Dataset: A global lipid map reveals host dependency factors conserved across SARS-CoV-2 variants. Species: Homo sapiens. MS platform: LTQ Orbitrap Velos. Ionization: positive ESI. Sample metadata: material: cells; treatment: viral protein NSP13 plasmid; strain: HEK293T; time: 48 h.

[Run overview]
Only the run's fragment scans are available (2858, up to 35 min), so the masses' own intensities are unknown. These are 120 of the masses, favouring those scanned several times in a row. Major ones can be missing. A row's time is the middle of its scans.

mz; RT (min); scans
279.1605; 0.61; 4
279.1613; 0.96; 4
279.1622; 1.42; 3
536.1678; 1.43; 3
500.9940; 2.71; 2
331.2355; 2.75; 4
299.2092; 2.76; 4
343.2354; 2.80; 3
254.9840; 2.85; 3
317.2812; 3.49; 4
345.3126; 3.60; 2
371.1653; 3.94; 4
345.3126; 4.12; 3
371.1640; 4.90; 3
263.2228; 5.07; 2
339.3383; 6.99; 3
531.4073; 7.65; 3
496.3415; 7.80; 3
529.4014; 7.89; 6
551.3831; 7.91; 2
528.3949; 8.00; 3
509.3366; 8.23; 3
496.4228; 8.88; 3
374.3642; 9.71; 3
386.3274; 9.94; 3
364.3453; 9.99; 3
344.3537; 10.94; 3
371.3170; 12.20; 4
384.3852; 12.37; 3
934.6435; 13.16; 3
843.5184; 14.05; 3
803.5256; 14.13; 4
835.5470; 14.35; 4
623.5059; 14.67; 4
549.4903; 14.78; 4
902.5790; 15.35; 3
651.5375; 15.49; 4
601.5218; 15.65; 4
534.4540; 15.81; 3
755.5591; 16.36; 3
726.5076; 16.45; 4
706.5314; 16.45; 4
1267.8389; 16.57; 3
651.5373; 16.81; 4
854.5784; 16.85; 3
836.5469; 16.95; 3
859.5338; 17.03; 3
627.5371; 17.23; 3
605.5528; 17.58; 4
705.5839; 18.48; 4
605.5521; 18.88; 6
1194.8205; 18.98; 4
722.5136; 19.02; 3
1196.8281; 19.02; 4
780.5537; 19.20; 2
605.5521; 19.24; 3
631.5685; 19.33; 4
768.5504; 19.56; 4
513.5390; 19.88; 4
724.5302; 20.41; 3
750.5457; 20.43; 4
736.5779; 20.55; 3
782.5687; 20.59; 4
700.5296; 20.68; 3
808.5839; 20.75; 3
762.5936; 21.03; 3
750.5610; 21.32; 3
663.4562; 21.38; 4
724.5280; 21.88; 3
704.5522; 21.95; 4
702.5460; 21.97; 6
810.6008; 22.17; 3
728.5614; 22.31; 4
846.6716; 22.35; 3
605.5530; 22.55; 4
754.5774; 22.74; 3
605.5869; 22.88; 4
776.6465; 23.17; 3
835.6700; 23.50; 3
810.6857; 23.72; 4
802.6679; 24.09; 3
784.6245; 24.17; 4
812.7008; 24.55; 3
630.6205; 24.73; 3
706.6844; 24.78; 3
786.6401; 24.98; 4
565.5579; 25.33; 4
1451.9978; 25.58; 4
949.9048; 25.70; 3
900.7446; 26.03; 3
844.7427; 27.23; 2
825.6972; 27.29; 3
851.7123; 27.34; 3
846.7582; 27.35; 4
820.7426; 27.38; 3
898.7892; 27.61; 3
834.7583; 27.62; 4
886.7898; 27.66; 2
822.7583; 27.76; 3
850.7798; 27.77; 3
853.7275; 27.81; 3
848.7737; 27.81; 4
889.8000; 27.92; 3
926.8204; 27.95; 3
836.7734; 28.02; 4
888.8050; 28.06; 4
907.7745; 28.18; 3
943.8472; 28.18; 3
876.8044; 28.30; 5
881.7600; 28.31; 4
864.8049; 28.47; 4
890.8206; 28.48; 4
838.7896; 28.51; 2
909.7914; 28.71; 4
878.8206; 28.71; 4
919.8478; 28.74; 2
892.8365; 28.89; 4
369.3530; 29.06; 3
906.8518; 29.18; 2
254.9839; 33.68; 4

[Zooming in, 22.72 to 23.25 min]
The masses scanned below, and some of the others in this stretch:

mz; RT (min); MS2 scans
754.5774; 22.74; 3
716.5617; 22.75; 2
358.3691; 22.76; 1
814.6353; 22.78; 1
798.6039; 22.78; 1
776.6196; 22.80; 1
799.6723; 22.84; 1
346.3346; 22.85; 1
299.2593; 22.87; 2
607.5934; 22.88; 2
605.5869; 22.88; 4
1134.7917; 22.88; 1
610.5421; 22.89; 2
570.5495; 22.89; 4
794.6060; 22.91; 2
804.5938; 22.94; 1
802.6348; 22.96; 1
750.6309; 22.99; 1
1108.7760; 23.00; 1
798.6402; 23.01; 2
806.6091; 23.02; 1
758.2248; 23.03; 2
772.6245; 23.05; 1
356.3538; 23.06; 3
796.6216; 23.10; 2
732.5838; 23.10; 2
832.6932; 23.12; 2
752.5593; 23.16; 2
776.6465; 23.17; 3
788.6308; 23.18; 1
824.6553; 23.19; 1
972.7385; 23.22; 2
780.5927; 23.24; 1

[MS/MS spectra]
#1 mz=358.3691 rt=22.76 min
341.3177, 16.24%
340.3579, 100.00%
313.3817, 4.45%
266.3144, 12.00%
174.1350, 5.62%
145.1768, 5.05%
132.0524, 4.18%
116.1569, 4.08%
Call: Tentative composition C22H48NO2+. Class: Fatty Acyls. This scan alone may not settle the call.
Peak assignments: 340.3579 = C22H46NO+

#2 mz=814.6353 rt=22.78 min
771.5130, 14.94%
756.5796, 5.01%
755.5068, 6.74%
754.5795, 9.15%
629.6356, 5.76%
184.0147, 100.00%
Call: Tentative composition C46H89NO8P+. This scan alone may not settle the call.
Peak assignments: 754.5795 = C43H81NO7P+

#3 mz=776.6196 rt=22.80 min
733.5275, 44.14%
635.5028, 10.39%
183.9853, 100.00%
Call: Tentative composition C43H87NO8P+. This scan alone may not settle the call. Much of the strong signal is not assigned to this ion.

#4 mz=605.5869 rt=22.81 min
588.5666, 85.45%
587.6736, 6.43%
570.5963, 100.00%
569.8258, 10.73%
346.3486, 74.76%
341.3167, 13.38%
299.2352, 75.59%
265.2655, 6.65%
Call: Reads as inorganic or metal-containing ion. This scan alone may not settle the call.

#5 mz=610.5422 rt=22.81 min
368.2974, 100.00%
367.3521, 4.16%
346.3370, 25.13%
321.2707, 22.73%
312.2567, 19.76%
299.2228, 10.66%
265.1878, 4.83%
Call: Tentative composition C37H72NO5+. This scan alone may not settle the call.

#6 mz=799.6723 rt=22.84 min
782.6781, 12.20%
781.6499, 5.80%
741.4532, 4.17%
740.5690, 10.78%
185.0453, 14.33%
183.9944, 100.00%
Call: Tentative composition C46H92N2O6P+. This scan alone may not settle the call.

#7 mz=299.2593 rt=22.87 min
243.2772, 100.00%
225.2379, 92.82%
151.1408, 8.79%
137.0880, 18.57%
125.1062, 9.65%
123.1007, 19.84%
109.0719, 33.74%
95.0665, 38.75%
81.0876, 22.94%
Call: The ion is C18H35O3+. This scan alone may not settle the call. Much of the strong signal is not assigned to this ion.

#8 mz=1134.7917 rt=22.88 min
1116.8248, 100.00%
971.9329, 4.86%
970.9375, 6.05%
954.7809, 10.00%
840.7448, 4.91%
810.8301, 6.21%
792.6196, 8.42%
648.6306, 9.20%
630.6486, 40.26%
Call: Tentative composition C60H112NO18+. This scan alone may not settle the call.

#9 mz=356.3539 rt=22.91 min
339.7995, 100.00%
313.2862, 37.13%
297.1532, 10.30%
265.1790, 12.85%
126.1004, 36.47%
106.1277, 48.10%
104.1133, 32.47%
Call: Tentative composition C22H46NO2+. Much of the strong signal is not assigned to this ion.

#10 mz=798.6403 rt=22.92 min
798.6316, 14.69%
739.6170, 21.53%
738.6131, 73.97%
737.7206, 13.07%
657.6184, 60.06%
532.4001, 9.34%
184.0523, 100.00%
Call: The ion is C46H89NO7P+. This scan alone may not settle the call.

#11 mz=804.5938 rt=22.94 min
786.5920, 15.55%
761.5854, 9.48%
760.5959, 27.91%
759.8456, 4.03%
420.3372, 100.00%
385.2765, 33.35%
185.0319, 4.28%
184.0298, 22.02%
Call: The ion is C47H83NO7P+. Class: Glycerophospholipids. This scan alone may not settle the call.
Peak assignments: 761.5854 = C46H82O6P+; 385.2765 = C25H37O3+; 184.0298 = C8H9O3P+•

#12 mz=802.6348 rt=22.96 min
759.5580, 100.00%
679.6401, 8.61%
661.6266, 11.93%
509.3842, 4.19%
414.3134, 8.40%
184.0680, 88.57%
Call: Tentative composition C45H89NO8P+. This scan alone may not settle the call. Much of the strong signal is not assigned to this ion.

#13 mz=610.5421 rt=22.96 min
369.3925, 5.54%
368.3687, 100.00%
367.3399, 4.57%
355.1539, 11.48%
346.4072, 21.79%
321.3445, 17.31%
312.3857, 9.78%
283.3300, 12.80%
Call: The ion is C37H72NO5+. This scan alone may not settle the call.

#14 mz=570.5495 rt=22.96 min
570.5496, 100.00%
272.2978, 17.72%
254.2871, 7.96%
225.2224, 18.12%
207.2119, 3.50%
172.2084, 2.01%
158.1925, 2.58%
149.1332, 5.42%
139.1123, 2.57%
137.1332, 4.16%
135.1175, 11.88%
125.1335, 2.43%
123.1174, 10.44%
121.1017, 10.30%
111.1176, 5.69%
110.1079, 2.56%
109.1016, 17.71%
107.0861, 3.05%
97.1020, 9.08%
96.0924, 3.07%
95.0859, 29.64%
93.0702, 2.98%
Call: By mass alone: 149.1332 C11H17+, 139.1123 C9H15O+, 137.1332 C10H17+, 135.1175 C10H15+, 125.1335 C9H17+, 123.1174 C9H15+, 121.1017 C9H13+, 111.1176 C8H15+, 109.1016 C8H13+, 107.0861 C8H11+, 97.1020 C7H13+, 95.0859 C7H11+, 93.0702 C7H9+.

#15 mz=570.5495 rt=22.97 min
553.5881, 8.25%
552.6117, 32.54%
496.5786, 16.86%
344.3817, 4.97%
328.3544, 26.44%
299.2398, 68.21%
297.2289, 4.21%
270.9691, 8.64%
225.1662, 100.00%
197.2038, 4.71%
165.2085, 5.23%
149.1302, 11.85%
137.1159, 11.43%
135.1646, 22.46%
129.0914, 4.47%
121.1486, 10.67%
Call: Tentative composition C35H72NO4+. This scan alone may not settle the call. Much of the strong signal is not assigned to this ion.

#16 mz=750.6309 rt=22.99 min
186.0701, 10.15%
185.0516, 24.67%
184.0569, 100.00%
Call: Tentative composition C42H87NO7P+. The selected precursor is its M+2 isotope peak.

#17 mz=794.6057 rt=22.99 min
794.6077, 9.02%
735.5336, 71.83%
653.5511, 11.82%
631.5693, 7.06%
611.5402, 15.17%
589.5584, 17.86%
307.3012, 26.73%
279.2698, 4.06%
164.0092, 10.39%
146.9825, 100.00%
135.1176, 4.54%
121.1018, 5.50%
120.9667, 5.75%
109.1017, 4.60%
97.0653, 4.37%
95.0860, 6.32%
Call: Tentatively the lipid PC O-36:2 (C44H86NO7P, [M+Na]+).
Peak assignments: 794.6077 = C44H86NNaO7P+ precursor; 735.5336 = C41H77NaO7P+; 631.5693 = C41H75O4+; 611.5402 = C39H72NaO3+; 589.5584 = C39H73O3+; 307.3012 = C21H39O+; 279.2698 = C19H35O+; 164.0092 = C2H8NNaO4P+; 146.9825 = C2H5NaO4P+; 135.1176 = C10H15+; 121.1018 = C9H13+; 109.1017 = C8H13+; 97.0653 = C6H9O+; 95.0860 = C7H11+

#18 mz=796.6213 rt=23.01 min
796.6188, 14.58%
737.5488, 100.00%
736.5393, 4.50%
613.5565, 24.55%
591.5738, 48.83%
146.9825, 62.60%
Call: Tentative composition C44H88NNaO7P+. Class: Glycerophospholipids.
Peak assignments: 796.6188 = C44H88NNaO7P+ precursor; 737.5488 = C41H79NaO7P+; 591.5738 = C39H75O3+; 146.9825 = C2H5NaO4P+

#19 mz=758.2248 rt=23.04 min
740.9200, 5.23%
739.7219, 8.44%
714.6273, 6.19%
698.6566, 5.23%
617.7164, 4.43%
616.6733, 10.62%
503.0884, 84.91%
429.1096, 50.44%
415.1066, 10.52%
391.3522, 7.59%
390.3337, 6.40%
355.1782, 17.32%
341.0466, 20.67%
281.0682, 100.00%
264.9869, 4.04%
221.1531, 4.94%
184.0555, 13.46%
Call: Reads as siloxane background ion. This scan alone may not settle the call.

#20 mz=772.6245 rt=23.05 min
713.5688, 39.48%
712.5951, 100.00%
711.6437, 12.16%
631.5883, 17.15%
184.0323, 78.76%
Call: Tentative composition C44H87NO7P+.

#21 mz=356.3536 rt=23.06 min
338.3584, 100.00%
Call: The ion is C22H46NO2+. Much of the strong signal is not assigned to this ion.

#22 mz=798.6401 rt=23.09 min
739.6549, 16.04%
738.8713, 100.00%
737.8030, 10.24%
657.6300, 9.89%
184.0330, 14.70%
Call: Tentative composition C46H89NO7P+. This scan alone may not settle the call. Much of the strong signal is not assigned to this ion.

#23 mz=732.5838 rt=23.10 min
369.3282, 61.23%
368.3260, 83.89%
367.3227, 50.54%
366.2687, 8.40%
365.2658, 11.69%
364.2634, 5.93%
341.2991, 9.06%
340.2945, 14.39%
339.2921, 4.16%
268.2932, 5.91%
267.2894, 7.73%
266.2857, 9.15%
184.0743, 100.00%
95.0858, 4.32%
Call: Tentative composition C41H81NO7P+. The selected precursor is its M+2 isotope peak.

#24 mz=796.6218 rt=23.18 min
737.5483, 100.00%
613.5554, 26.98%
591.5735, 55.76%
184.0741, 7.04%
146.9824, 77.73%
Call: Tentative composition C44H88NNaO7P+. Class: Glycerophospholipids.
Peak assignments: 737.5483 = C41H79NaO7P+; 613.5554 = C39H74NaO3+; 591.5735 = C39H75O3+; 146.9824 = C2H5NaO4P+

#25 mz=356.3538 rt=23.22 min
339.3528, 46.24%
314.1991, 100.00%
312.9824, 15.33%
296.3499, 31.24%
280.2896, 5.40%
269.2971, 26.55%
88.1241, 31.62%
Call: Tentative composition C22H46NO2+.

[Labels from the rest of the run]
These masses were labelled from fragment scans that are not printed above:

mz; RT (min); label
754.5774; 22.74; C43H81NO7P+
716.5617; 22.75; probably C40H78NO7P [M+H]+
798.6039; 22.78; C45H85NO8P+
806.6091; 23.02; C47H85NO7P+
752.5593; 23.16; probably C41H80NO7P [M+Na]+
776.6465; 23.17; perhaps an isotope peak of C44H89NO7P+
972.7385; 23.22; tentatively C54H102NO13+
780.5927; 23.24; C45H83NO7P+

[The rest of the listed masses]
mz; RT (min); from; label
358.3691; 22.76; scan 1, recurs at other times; tentatively C22H48NO2+ (perhaps background, or a peak's tail)
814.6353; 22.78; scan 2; tentatively C46H89NO8P+
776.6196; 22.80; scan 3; tentatively C43H87NO8P+ (the spectrum may be mixed)
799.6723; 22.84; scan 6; tentatively C46H92N2O6P+
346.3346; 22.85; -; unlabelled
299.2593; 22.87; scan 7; probably C18H35O3+ (the spectrum may be mixed)
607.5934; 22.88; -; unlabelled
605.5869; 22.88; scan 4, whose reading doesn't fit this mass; unlabelled
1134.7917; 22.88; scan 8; tentatively C60H112NO18+
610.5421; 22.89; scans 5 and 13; tentatively C37H72NO5+
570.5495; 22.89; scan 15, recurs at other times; tentatively C35H72NO4+ (the spectrum may be mixed) (perhaps background, or a peak's tail)
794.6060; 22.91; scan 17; tentatively PC O-36:2, C44H86NO7P [M+Na]+
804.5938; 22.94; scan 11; probably C47H83NO7P+
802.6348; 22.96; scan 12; tentatively C45H89NO8P+ (the spectrum may be mixed)
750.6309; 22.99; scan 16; perhaps an isotope peak of C42H87NO7P+
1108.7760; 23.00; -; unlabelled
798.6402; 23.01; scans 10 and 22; probably C46H89NO7P+
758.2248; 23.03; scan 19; probably a siloxane background ion
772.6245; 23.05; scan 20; tentatively C44H87NO7P+
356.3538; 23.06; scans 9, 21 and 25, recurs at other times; tentatively C22H46NO2+ (the spectrum may be mixed) (perhaps background, or a peak's tail)
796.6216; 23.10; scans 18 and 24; tentatively C44H88NNaO7P+
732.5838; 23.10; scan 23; perhaps an isotope peak of C41H81NO7P+
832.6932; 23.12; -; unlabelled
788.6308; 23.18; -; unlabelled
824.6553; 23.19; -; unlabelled